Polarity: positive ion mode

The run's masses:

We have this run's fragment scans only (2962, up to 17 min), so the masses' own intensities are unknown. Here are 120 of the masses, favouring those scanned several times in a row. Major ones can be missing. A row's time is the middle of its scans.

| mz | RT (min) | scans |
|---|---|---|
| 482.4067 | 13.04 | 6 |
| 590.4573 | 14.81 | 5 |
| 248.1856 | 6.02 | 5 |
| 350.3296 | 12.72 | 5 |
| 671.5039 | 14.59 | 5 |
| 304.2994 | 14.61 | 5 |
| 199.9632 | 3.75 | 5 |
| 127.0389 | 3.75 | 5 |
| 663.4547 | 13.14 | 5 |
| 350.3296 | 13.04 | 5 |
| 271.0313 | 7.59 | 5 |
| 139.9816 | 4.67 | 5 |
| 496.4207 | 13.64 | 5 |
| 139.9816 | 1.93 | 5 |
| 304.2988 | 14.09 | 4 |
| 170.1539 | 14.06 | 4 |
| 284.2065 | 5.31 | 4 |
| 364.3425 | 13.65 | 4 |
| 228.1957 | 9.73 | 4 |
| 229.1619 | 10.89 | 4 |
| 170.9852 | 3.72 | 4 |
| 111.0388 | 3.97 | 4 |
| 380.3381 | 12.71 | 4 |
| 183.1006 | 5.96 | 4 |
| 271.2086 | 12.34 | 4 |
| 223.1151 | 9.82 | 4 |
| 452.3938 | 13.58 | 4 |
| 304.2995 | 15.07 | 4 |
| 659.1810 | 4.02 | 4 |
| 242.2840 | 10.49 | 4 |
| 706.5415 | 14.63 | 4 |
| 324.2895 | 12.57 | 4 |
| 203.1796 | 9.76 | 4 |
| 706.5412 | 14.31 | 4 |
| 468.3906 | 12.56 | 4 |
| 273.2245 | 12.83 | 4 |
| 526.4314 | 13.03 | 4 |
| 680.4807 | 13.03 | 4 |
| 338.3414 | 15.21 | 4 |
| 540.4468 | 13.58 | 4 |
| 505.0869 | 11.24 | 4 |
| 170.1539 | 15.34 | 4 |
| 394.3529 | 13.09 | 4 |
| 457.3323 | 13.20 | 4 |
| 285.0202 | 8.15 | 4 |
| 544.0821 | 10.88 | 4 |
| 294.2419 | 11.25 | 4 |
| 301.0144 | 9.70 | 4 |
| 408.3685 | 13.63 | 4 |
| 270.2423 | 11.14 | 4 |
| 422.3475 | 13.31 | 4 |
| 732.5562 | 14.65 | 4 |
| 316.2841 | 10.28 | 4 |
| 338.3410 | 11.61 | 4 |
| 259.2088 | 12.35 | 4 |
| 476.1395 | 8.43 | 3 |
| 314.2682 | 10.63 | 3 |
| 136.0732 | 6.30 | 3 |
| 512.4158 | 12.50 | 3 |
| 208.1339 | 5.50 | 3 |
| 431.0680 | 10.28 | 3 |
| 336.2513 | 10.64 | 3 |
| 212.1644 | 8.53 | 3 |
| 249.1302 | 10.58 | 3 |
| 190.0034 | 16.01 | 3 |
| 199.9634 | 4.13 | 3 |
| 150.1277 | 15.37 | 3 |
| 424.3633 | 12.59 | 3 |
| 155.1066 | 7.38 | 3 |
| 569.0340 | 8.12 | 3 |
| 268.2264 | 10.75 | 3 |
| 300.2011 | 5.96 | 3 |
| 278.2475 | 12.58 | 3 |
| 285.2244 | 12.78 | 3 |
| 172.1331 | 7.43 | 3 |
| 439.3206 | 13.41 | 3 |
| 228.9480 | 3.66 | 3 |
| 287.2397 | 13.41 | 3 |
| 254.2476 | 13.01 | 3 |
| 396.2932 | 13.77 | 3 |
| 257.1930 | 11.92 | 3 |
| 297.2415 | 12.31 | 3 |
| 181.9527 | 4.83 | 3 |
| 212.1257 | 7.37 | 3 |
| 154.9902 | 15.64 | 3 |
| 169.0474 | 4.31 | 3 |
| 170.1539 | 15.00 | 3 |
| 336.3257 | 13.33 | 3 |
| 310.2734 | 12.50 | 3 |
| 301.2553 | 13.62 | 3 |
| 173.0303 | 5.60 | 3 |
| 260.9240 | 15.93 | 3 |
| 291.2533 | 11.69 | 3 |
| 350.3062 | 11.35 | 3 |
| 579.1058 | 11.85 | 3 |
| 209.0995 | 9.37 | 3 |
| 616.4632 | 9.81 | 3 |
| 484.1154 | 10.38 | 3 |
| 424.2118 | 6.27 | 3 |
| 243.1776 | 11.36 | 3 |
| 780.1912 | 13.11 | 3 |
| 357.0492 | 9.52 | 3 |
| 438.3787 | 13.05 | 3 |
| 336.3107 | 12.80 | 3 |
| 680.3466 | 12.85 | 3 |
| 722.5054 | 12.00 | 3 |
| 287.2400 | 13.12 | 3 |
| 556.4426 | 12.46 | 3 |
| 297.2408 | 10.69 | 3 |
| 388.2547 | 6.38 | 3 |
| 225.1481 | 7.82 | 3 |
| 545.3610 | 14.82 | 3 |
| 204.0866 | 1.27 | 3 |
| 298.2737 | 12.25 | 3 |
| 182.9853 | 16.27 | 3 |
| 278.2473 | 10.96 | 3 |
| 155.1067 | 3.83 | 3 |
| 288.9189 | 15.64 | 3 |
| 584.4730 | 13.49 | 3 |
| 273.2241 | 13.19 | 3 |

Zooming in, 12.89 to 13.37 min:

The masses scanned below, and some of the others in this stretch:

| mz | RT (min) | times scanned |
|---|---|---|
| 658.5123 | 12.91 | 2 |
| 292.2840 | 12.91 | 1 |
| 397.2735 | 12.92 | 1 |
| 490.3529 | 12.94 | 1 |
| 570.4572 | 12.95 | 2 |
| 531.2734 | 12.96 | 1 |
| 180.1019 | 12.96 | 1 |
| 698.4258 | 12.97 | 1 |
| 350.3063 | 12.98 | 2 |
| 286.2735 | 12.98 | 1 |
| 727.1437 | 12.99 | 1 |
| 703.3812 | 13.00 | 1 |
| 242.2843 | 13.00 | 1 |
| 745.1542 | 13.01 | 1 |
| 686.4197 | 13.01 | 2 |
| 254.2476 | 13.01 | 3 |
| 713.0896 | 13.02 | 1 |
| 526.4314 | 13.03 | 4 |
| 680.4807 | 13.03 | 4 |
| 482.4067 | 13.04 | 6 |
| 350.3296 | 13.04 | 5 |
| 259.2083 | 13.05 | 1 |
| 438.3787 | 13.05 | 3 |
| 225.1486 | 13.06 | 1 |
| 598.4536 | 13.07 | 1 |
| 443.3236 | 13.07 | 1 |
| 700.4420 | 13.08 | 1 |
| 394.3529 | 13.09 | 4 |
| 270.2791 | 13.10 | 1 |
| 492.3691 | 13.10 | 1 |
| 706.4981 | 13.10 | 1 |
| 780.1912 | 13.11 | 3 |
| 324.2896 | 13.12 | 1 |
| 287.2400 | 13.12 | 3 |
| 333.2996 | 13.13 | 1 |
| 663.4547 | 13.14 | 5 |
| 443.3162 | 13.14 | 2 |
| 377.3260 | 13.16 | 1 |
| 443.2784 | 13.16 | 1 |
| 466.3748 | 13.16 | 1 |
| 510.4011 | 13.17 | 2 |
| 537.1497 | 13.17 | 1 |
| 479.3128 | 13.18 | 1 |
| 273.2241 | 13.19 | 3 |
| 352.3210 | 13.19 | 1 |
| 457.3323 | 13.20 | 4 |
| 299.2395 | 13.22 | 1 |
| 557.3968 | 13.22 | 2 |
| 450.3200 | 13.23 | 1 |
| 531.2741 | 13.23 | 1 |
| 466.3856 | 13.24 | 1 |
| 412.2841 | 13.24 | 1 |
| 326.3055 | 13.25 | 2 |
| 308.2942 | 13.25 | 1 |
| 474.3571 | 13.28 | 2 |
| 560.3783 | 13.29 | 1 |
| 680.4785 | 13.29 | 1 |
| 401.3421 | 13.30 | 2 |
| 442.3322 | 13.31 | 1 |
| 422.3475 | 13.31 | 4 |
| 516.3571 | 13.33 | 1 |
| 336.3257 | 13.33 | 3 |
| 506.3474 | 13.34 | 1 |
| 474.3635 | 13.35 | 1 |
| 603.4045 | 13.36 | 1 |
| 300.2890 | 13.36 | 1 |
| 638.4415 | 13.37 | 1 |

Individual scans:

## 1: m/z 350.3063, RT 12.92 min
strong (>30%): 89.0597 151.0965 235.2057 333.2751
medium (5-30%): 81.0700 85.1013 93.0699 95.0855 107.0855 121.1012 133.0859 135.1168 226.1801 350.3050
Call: Ion formula probably C22H40NO2+.
Assigned peaks: 81.0700 C6H9+; 85.1013 C6H13+; 93.0699 C7H9+; 95.0855 C7H11+; 107.0855 C8H11+; 121.1012 C9H13+; 135.1168 C10H15+; 226.1801 C13H24NO2+ (C9H16 lost); 235.2057 C16H27O+ (C6H13NO lost); 350.3050 C22H40NO2+ (precursor)

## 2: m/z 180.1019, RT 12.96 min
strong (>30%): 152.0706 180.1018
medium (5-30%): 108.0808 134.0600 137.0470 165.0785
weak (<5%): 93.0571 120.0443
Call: C10H14NO2+; most likely C10H13NO2 as [M+H]+. No structure assigned. Class: Benzene and substituted derivatives.
Candidates for C10H13NO2 [M+H]+, with the chance of each: 0.33 ethyl 4-(methylamino)benzoate, CCOC(=O)c1ccc(NC)cc1; 0.67 none of these
Assigned peaks: 108.0808 C7H10N+ (C3H4O2 lost); 120.0443 C7H6NO+ (C3H8O lost); 134.0600 C8H8NO+ (C2H6O lost); 137.0470 C7H7NO2+•; 152.0706 C8H10NO2+ (C2H4 lost); 165.0785 C9H11NO2+•; 180.1018 C10H14NO2+ (precursor)

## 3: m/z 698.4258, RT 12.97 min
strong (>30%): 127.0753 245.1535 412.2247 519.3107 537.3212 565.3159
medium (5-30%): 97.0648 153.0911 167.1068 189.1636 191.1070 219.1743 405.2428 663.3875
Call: C40H60NO9+; most likely C40H56O9 as [M+NH4]+. No structure assigned.
Assigned peaks: 97.0648 C6H9O+; 127.0753 C7H11O2+; 153.0911 C9H13O2+; 167.1068 C10H15O2+; 189.1636 C14H21+; 191.1070 C12H15O2+; 219.1743 C15H23O+; 245.1535 C16H21O2+; 405.2428 C27H33O3+; 412.2247 C25H32O5+•; 519.3107 C33H43O5+ (C7H17NO4 lost); 537.3212 C33H45O6+ (C7H15NO3 lost); 565.3159 C34H45O7+ (C6H15NO2 lost); 663.3875 C40H55O8+ (H2O + NH3 lost)

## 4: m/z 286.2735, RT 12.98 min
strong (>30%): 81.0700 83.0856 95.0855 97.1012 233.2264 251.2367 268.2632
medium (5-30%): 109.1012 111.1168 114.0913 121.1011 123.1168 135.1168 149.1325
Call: The ion is C17H36NO2+. Class: Fatty Acyls.
Assigned peaks: 81.0700 C6H9+; 83.0856 C6H11+; 95.0855 C7H11+; 97.1012 C7H13+ (C10H23NO2 lost); 109.1012 C8H13+; 111.1168 C8H15+ (C9H21NO2 lost); 114.0913 C6H12NO+ (C11H24O lost); 121.1011 C9H13+; 123.1168 C9H15+; 135.1168 C10H15+; 149.1325 C11H17+; 233.2264 C17H29+ (2 H2O + NH3 lost); 251.2367 C17H31O+ (H2O + NH3 lost); 268.2632 C17H34NO+ (H2O lost)

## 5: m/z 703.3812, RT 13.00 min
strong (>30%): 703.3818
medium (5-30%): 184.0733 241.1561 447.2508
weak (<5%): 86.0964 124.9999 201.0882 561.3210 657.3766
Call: Elutes with scan 3, and together they fit one molecule, C40H56O9, as [M+NH4]+ there and [M+Na]+ here. Going by this scan only: Small ions: 86.0964 C5H12N+. Tentative formulas, best first: C37H55N2O11+ 0.30.

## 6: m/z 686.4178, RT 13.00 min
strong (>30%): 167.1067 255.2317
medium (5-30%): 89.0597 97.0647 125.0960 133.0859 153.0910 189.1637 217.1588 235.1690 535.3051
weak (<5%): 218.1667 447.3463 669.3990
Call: Small ions: 89.0597 C4H9O2+. Commonly read as 89.0597 (polyethylene glycol unit), though other structures fit. Tentative formulas, best first: C39H61NO7P+ 0.12.

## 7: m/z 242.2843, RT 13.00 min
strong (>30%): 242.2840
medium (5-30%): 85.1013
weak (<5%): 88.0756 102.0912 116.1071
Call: The ion is C16H36N+. Class: Organonitrogen compounds.
Assigned peaks: 85.1013 C6H13+ (C10H23N lost); 242.2840 C16H36N+ (precursor)

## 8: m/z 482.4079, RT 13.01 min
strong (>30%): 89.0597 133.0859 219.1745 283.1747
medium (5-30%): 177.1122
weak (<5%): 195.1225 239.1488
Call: C25H56NO7+; most likely C25H52O7 as [M+NH4]+. No structure assigned. Class: Organooxygen compounds.
Candidates for C25H52O7 [M+NH4]+, with the chance of each: 0.27 CCCCCCCCCCCCCOCCOCCOCCOCCOCCOCCO; 0.08 CCCCCCCCCCCC(C)OCCOCCOCCOCCOCCOCCO (in silico); 0.65 none of these
Assigned peaks: 195.1225 C8H19O5+; 219.1745 C15H23O+; 239.1488 C10H23O6+; 283.1747 C12H27O7+ (C13H29N lost)

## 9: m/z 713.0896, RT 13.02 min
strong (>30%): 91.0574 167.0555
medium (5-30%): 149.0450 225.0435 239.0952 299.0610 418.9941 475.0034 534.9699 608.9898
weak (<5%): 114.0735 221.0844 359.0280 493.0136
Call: Likely siloxane background ion.

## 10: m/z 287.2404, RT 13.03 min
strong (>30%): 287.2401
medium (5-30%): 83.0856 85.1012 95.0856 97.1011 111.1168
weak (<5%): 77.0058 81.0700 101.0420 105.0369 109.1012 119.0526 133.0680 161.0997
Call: C17H35OS+; most likely C17H34OS as [M+H]+. No structure assigned.
Assigned peaks: 77.0058 C2H5OS+; 81.0700 C6H9+; 83.0856 C6H11+; 85.1012 C6H13+; 95.0856 C7H11+; 97.1011 C7H13+ (C10H22OS lost); 101.0420 C5H9S+ (C12H26O lost); 105.0369 C4H9OS+ (C13H26 lost); 109.1012 C8H13+; 111.1168 C8H15+ (C9H20OS lost); 119.0526 C5H11OS+ (C12H24 lost); 133.0680 C6H13OS+ (C11H22 lost); 161.0997 C8H17OS+ (C9H18 lost); 287.2401 C17H35OS+ (precursor)

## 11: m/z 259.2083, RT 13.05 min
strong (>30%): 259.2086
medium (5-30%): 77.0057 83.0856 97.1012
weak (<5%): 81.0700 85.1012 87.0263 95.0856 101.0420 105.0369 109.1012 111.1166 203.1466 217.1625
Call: C15H31OS+; most likely C15H30OS as [M+H]+. No structure assigned.
Assigned peaks: 77.0057 C2H5OS+ (C13H26 lost); 81.0700 C6H9+; 83.0856 C6H11+ (C9H20OS lost); 85.1012 C6H13+ (C9H18OS lost); 87.0263 C4H7S+ (C11H24O lost); 95.0856 C7H11+; 97.1012 C7H13+ (C8H18OS lost); 101.0420 C5H9S+ (C10H22O lost); 105.0369 C4H9OS+ (C11H22 lost); 109.1012 C8H13+; 111.1166 C8H15+ (C7H16OS lost); 203.1466 C11H23OS+ (C4H8 lost); 217.1625 C12H25OS+ (C3H6 lost); 259.2086 C15H31OS+ (precursor)

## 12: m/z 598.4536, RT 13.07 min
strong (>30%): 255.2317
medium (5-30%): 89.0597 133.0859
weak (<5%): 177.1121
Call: Likely CCCCCCCCCCCCCC(=O)OCCOCCOCCOCCOCCOCCOCCOCCO or a close isomer (C30H60O10, [M+NH4]+). Class: Fatty Acyls.
Assigned peaks: 89.0597 C4H9O2+; 133.0859 C6H13O3+; 255.2317 C16H31O2+

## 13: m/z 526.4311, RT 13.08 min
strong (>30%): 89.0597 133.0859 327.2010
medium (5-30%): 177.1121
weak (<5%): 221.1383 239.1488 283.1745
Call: C27H60NO8+; most likely C27H56O8 as [M+NH4]+. No structure assigned. Class: Organooxygen compounds.
Candidates for C27H56O8 [M+NH4]+, with the chance of each: 0.19 CCCCCCCCCCCCCOCCOCCOCCOCCOCCOCCOCCO; 0.10 CCCCCCCCCCCC(C)OCCOCCOCCOCCOCCOCCOCCO (in silico); 0.71 none of these
Assigned peaks: 239.1488 C10H23O6+; 283.1745 C12H27O7+; 327.2010 C14H31O8+ (C13H29N lost)

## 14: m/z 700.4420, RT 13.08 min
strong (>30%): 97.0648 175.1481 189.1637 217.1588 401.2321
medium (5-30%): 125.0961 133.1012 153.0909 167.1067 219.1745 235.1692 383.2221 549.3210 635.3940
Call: C40H62NO9+; most likely C40H58O9 as [M+NH4]+. No structure assigned.
Assigned peaks: 97.0648 C6H9O+; 125.0961 C8H13O+; 133.1012 C10H13+; 153.0909 C9H13O2+; 167.1067 C10H15O2+; 175.1481 C13H19+; 189.1637 C14H21+; 217.1588 C15H21O+; 219.1745 C15H23O+; 235.1692 C15H23O2+; 383.2221 C24H31O4+; 401.2321 C24H33O5+; 635.3940 C39H55O7+

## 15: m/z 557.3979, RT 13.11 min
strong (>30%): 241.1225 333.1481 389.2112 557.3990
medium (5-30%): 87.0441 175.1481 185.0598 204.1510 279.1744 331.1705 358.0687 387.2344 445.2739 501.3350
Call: Precursor loses C4H8 to 501.3350. Small ions: 87.0441 C4H7O2+. Tentative formulas, best first: C38H53O3+ 0.43; C30H57N2O5S+ 0.14.

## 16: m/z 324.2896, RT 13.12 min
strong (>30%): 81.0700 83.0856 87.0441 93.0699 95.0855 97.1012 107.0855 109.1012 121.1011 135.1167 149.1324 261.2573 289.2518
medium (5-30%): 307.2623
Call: The ion is C20H38NO2+.
Assigned peaks: 81.0700 C6H9+; 83.0856 C6H11+; 87.0441 C4H7O2+; 93.0699 C7H9+; 95.0855 C7H11+; 97.1012 C7H13+; 107.0855 C8H11+; 109.1012 C8H13+; 121.1011 C9H13+; 135.1167 C10H15+ (C10H23NO2 lost); 149.1324 C11H17+ (C9H21NO2 lost); 261.2573 C19H33+ (CH5NO2 lost); 289.2518 C20H33O+ (H2O + NH3 lost); 307.2623 C20H35O2+ (NH3 lost)

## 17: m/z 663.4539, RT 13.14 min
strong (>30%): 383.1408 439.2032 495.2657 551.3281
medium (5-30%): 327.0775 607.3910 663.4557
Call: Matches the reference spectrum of Tris(2,4-di-tert-butylphenyl)phosphate. Formula C42H63O4P, ion [M+H]+, structure c1cc(OP(=O)(Oc2ccc(C(C)(C)C)cc2C(C)(C)C)Oc2ccc(C(C)(C)C)cc2C(C)(C)C)c(C(C)(C)C)cc1C(C)(C)C. (Organic phosphoric acids and derivatives).
Assigned peaks: 383.1408 C22H24O4P+; 439.2032 C26H32O4P+; 495.2657 C30H40O4P+ (C12H24 lost); 551.3281 C34H48O4P+ (C8H16 lost); 607.3910 C38H56O4P+ (C4H8 lost); 663.4557 C42H64O4P+ (precursor)

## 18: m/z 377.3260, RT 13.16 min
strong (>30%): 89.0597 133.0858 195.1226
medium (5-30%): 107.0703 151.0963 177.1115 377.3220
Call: C21H45O5+; most likely C21H44O5 as [M+H]+. No structure assigned. Class: Organooxygen compounds.
Candidates for C21H44O5 [M+H]+, with the chance of each: 0.46 2-[2-[2-(2-tridecoxyethoxy)ethoxy]ethoxy]ethanol, CCCCCCCCCCCCCOCCOCCOCCOCCO; 0.03 2-[2-[2-[2-(11-methyldodecoxy)ethoxy]ethoxy]ethoxy]ethanol, CC(C)CCCCCCCCCCOCCOCCOCCOCCO; 0.51 none of these
Assigned peaks: 107.0703 C4H11O3+; 151.0963 C6H15O4+; 195.1226 C8H19O5+ (C13H26 lost); 377.3220 C21H45O5+ (precursor)

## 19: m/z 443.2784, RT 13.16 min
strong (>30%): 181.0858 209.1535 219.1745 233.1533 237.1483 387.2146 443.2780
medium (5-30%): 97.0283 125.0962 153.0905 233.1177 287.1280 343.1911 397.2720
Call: Precursor loses CH2O2 to 397.2720, C4H8 to 387.2146. Tentative formulas, best first: C27H39O5+ 0.86. Under C27H39O5+: fragments: 397.2720 C26H37O3+, 387.2146 C23H31O5+, 343.1911 C21H27O4+, 287.1280 C17H19O4+, 237.1483 C14H21O3+, 233.1533 C15H21O2+, 233.1177 C14H17O3+, 219.1745 C15H23O+, 209.1535 C13H21O2+, 181.0858 C10H13O3+, 153.0905 C9H13O2+, 125.0962 C8H13O+, 97.0283 C5H5O2+.

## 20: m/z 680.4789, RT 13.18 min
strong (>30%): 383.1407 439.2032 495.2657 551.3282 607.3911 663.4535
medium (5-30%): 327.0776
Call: [M+NH4]+ of C42H63O4P, probably Tris(2,4-di-tert-butylphenyl)phosphate, CC(C)(C)c1ccc(OP(=O)(Oc2ccc(C(C)(C)C)cc2C(C)(C)C)Oc2ccc(C(C)(C)C)cc2C(C)(C)C)c(C(C)(C)C)c1.
Candidates for C42H63O4P [M+NH4]+, with the chance of each: 0.84 Tris(2,4-di-tert-butylphenyl)phosphate, CC(C)(C)c1ccc(OP(=O)(Oc2ccc(C(C)(C)C)cc2C(C)(C)C)Oc2ccc(C(C)(C)C)cc2C(C)(C)C)c(C(C)(C)C)c1; 0.16 none of these
Assigned peaks: 327.0776 C18H16O4P+; 383.1407 C22H24O4P+; 439.2032 C26H32O4P+; 495.2657 C30H40O4P+ (C12H27N lost); 551.3282 C34H48O4P+ (C8H19N lost); 607.3911 C38H56O4P+ (C4H11N lost); 663.4535 C42H64O4P+ (NH3 lost)

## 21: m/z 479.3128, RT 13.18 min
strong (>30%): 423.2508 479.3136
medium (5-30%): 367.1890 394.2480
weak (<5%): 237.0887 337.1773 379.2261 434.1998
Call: The ion is C29H44NaO4+. Another ion of the same compound would help confirm this.
Assigned peaks: 237.0887 C14H14NaO2+; 337.1773 C20H26NaO3+ (C9H18O lost); 367.1890 C21H28NaO4+ (C8H16 lost); 379.2261 C23H32NaO3+ (C6H12O lost); 423.2508 C25H36NaO4+ (C4H8 lost); 479.3136 C29H44NaO4+ (precursor)

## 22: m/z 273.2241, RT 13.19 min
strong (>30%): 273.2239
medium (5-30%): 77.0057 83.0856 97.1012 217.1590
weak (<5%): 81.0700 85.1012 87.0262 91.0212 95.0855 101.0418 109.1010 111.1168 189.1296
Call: C16H33OS+; most likely C16H32OS as [M+H]+. No structure assigned. A better scan would help confirm this.
Assigned peaks: 77.0057 C2H5OS+ (C14H28 lost); 81.0700 C6H9+; 83.0856 C6H11+ (C10H22OS lost); 85.1012 C6H13+ (C10H20OS lost); 87.0262 C4H7S+ (C12H26O lost); 91.0212 C3H7OS+ (C13H26 lost); 95.0855 C7H11+; 97.1012 C7H13+ (C9H20OS lost); 101.0418 C5H9S+ (C11H24O lost); 109.1010 C8H13+; 111.1168 C8H15+ (C8H18OS lost); 189.1296 C10H21OS+ (C6H12 lost); 273.2239 C16H33OS+ (precursor)

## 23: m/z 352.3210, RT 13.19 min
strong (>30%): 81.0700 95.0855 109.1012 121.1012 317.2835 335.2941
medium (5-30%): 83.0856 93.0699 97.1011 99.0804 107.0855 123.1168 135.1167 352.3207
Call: C22H42NO2+; most likely C22H38O2 as [M+NH4]+. No structure assigned.
Assigned peaks: 81.0700 C6H9+; 83.0856 C6H11+; 93.0699 C7H9+; 95.0855 C7H11+; 97.1011 C7H13+; 99.0804 C6H11O+; 107.0855 C8H11+; 109.1012 C8H13+; 121.1012 C9H13+; 123.1168 C9H15+; 135.1167 C10H15+; 317.2835 C22H37O+ (H2O + NH3 lost); 335.2941 C22H39O2+ (NH3 lost); 352.3207 C22H42NO2+ (precursor)

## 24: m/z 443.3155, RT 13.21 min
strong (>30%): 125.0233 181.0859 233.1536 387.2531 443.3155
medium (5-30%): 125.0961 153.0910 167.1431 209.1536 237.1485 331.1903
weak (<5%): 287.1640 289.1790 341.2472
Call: C28H43O4+; most likely C28H42O4 as [M+H]+. No structure assigned.
Assigned peaks: 125.0233 C6H5O3+; 125.0961 C8H13O+; 153.0910 C9H13O2+; 167.1431 C11H19O+; 181.0859 C10H13O3+; 209.1536 C13H21O2+; 233.1536 C15H21O2+; 237.1485 C14H21O3+; 287.1640 C18H23O3+ (C10H20O lost); 289.1790 C18H25O3+ (C10H18O lost); 331.1903 C20H27O4+ (C8H16 lost); 387.2531 C24H35O4+ (C4H8 lost); 443.3155 C28H43O4+ (precursor)

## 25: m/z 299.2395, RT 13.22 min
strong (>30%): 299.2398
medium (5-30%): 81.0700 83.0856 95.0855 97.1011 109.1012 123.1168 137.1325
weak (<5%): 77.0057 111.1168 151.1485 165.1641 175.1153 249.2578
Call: C18H35OS+; most likely C18H34OS as [M+H]+. No structure assigned.
Assigned peaks: 77.0057 C2H5OS+; 81.0700 C6H9+; 83.0856 C6H11+; 95.0855 C7H11+; 97.1011 C7H13+; 109.1012 C8H13+ (C10H22OS lost); 111.1168 C8H15+ (C10H20OS lost); 123.1168 C9H15+ (C9H20OS lost); 137.1325 C10H17+ (C8H18OS lost); 151.1485 C11H19+ (C7H16OS lost); 165.1641 C12H21+ (C6H14OS lost); 175.1153 C9H19OS+ (C9H16 lost); 249.2578 C18H33+ (H2OS lost); 299.2398 C18H35OS+ (precursor)

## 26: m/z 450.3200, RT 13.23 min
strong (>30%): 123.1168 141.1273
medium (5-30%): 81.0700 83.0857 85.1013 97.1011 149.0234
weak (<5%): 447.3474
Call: C26H44NO5+; most likely C26H40O5 as [M+NH4]+. No structure assigned. Class: Benzene and substituted derivatives.
Assigned peaks: 81.0700 C6H9+; 83.0857 C6H11+; 85.1013 C6H13+; 97.1011 C7H13+; 123.1168 C9H15+; 141.1273 C9H17O+; 149.0234 C8H5O3+

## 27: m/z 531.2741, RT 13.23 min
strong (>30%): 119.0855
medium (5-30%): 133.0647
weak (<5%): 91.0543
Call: Small ions: 119.0855 C9H11+. Tentative formulas, best first: C33H39O6+ 0.26.

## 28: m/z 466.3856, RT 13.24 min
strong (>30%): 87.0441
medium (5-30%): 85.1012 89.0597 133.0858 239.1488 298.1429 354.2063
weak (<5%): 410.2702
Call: Small ions: 89.0597 C4H9O2+, 87.0441 C4H7O2+, 85.1012 C6H13+.

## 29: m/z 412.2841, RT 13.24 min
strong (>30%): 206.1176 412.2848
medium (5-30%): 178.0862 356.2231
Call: C26H38NO3+; most likely C26H37NO3 as [M+H]+. No structure assigned. Class: Benzene and substituted derivatives.
Assigned peaks: 178.0862 C10H12NO2+; 206.1176 C12H16NO2+; 356.2231 C22H30NO3+ (C4H8 lost); 412.2848 C26H38NO3+ (precursor)

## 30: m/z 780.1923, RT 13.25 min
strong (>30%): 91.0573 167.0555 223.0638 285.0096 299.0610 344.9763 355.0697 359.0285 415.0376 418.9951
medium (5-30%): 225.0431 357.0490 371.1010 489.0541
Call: Likely siloxane background ion.

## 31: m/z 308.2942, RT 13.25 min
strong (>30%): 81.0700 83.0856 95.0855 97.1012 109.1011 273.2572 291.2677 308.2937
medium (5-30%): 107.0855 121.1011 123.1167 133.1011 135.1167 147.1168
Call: The ion is C20H38NO+.
Assigned peaks: 81.0700 C6H9+; 83.0856 C6H11+; 95.0855 C7H11+; 97.1012 C7H13+; 107.0855 C8H11+; 109.1011 C8H13+ (C12H25NO lost); 121.1011 C9H13+ (C11H25NO lost); 123.1167 C9H15+ (C11H23NO lost); 133.1011 C10H13+; 135.1167 C10H15+ (C10H23NO lost); 147.1168 C11H15+; 273.2572 C20H33+ (H2O + NH3 lost); 291.2677 C20H35O+ (NH3 lost); 308.2937 C20H38NO+ (precursor)

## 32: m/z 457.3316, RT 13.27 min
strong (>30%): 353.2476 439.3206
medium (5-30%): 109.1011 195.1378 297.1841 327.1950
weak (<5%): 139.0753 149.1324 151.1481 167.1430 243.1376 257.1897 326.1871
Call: The ion is C29H45O4+.
Assigned peaks: 109.1011 C8H13+; 195.1378 C12H19O2+; 297.1841 C20H25O2+ (C9H20O2 lost); 327.1950 C21H27O3+ (C8H18O lost); 353.2476 C24H33O2+ (C5H12O2 lost); 439.3206 C29H43O3+ (H2O lost)

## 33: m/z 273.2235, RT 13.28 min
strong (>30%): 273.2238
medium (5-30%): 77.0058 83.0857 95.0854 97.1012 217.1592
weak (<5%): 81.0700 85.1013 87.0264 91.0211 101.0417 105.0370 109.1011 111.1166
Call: C16H33OS+; most likely C16H32OS as [M+H]+. No structure assigned. A better scan would help confirm this.
Assigned peaks: 77.0058 C2H5OS+ (C14H28 lost); 81.0700 C6H9+; 83.0857 C6H11+ (C10H22OS lost); 85.1013 C6H13+ (C10H20OS lost); 87.0264 C4H7S+ (C12H26O lost); 91.0211 C3H7OS+ (C13H26 lost); 95.0854 C7H11+; 97.1012 C7H13+ (C9H20OS lost); 101.0417 C5H9S+ (C11H24O lost); 105.0370 C4H9OS+ (C12H24 lost); 109.1011 C8H13+; 111.1166 C8H15+ (C8H18OS lost); 273.2238 C16H33OS+ (precursor)

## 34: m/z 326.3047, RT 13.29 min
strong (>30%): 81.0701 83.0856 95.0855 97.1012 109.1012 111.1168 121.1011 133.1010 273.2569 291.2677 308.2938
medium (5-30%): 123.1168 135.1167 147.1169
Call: The ion is C20H40NO2+.
Assigned peaks: 81.0701 C6H9+; 83.0856 C6H11+; 95.0855 C7H11+; 97.1012 C7H13+; 109.1012 C8H13+; 111.1168 C8H15+; 121.1011 C9H13+; 123.1168 C9H15+; 133.1010 C10H13+; 135.1167 C10H15+; 147.1169 C11H15+; 273.2569 C20H33+ (2 H2O + NH3 lost); 291.2677 C20H35O+ (H2O + NH3 lost); 308.2938 C20H38NO+ (H2O lost)

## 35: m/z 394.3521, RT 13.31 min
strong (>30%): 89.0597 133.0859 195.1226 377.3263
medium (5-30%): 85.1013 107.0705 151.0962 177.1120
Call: Comes out with scan 18, and the two masses fit one molecule, C21H44O5, as [M+H]+ there and [M+NH4]+ here. The ion is then C21H48NO5+.
Candidates for C21H44O5 [M+NH4]+, with the chance of each: 0.12 2-[2-[2-(2-tridecoxyethoxy)ethoxy]ethoxy]ethanol, CCCCCCCCCCCCCOCCOCCOCCOCCO; 0.06 2-[2-[2-(2-tridecan-7-yloxyethoxy)ethoxy]ethoxy]ethanol, CCCCCCC(CCCCCC)OCCOCCOCCOCCO; 0.04 CCCCCCCCCCCC(C)OCCOCCOCCOCCO (in silico); 0.78 none of these
Assigned peaks: 85.1013 C6H13+; 107.0705 C4H11O3+; 151.0962 C6H15O4+; 195.1226 C8H19O5+ (C13H29N lost); 377.3263 C21H45O5+ (NH3 lost)

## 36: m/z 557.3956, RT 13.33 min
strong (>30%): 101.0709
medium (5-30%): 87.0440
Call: Small ions: 101.0709 C4H9N2O+, 87.0440 C4H7O2+. Tentative formulas, best first: C33H53N2O5+ 0.31.

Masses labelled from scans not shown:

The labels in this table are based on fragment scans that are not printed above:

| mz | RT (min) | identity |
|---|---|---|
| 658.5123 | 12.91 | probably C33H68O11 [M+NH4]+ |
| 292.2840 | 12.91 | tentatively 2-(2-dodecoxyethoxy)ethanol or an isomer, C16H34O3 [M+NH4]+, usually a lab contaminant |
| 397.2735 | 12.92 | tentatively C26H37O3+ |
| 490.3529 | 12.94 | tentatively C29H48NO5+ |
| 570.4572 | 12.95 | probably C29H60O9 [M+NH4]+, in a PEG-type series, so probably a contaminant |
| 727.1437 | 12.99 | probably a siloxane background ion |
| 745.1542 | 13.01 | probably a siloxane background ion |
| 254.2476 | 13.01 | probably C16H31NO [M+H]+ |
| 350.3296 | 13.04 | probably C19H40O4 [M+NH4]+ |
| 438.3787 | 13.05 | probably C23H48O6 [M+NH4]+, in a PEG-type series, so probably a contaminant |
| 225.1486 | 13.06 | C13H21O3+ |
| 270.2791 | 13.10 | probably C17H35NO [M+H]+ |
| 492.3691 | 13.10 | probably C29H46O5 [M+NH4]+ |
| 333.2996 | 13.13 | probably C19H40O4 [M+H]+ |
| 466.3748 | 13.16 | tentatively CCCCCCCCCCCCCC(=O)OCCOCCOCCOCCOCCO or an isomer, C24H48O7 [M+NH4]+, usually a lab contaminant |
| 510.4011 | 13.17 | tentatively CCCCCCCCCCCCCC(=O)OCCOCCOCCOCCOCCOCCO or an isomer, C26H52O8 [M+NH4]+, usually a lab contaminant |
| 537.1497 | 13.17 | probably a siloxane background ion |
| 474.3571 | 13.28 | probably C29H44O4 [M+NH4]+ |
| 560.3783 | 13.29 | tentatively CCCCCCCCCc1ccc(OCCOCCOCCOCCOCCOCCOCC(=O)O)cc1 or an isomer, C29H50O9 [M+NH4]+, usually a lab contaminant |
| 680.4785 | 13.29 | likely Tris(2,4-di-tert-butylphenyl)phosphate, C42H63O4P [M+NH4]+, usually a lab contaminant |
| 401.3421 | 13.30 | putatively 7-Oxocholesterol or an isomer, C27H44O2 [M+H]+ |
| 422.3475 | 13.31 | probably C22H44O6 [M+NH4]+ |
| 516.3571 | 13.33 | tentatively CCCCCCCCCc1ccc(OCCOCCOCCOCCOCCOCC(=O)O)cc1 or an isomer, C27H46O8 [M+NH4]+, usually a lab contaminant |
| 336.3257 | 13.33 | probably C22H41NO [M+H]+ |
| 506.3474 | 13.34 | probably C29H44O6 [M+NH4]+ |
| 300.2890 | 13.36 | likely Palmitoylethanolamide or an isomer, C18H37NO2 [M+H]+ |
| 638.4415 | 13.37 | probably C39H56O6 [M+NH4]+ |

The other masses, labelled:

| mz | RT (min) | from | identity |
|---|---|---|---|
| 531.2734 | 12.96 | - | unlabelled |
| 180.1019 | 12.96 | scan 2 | probably C10H13NO2 [M+H]+ |
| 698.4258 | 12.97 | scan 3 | probably C40H56O9 [M+NH4]+ |
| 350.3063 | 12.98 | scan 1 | tentatively C22H40NO2+ |
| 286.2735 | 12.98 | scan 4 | C17H36NO2+ |
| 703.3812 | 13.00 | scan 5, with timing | probably [M+Na]+ of the molecule that gives 698.4258 (C40H56O9) |
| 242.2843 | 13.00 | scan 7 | C16H36N+ |
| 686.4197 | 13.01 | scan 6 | unlabelled |
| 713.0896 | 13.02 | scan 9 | probably a siloxane background ion |
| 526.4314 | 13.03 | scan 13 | probably C27H56O8 [M+NH4]+, in a PEG-type series, so probably a contaminant |
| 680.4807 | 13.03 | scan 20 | likely Tris(2,4-di-tert-butylphenyl)phosphate, C42H63O4P [M+NH4]+, usually a lab contaminant |
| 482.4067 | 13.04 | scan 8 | probably C25H52O7 [M+NH4]+, in a PEG-type series, so probably a contaminant |
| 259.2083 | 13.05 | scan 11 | probably C15H30OS [M+H]+ |
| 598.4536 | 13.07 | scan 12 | likely CCCCCCCCCCCCCC(=O)OCCOCCOCCOCCOCCOCCOCCOCCO or an isomer, C30H60O10 [M+NH4]+, usually a lab contaminant |
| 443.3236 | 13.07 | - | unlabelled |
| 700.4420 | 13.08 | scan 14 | probably C40H58O9 [M+NH4]+ |
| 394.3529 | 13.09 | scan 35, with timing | probably [M+NH4]+ of the molecule that gives 377.3260 (C21H44O5) |
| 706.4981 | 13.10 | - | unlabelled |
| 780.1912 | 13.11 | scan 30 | probably a siloxane background ion |
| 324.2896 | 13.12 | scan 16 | C20H38NO2+ |
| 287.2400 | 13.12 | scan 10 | probably C17H34OS [M+H]+ |
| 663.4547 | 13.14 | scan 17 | putatively Tris(2,4-di-tert-butylphenyl)phosphate, C42H63O4P [M+H]+, usually a lab contaminant |
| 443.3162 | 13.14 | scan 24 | probably C28H42O4 [M+H]+ |
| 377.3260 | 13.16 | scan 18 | probably C21H44O5 [M+H]+ |
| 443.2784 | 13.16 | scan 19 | unlabelled |
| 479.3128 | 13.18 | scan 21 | probably C29H44NaO4+ |
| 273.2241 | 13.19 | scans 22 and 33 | probably C16H32OS [M+H]+ |
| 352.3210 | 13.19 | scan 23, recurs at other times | probably C22H38O2 [M+NH4]+ (perhaps background, or a peak's tail) |
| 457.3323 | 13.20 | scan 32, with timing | probably [M+H]+ of the molecule that gives 474.3571 (C29H44O4) |
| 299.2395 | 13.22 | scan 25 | probably C18H34OS [M+H]+ |
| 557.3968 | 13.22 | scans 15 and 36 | unlabelled |
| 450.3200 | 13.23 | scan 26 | probably C26H40O5 [M+NH4]+ |
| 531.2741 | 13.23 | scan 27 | unlabelled |
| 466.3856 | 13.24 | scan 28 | unlabelled |
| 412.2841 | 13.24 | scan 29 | probably C26H37NO3 [M+H]+ |
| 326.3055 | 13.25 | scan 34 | C20H40NO2+ |
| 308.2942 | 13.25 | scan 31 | C20H38NO+ |
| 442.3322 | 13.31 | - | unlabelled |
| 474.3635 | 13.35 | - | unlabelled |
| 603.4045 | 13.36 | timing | probably [M+H-H2O]+ of the molecule that gives 638.4415 (C39H56O6) |

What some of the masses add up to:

- At 12.97 min, 2 masses probably come from one molecule, C40H56O9: 698.4258 [M+NH4]+ and 703.3812 [M+Na]+.
- At 13.16 min, 2 masses probably come from one molecule, C21H44O5: 377.3260 [M+H]+ and 394.3529 [M+NH4]+.
- At 13.28 min, 2 masses probably come from one molecule, C29H44O4: 474.3571 [M+NH4]+ and 457.3323 [M+H]+.
- At 13.37 min, 2 masses probably come from one molecule, C39H56O6: 638.4415 [M+NH4]+ and 603.4045 [M+H-H2O]+.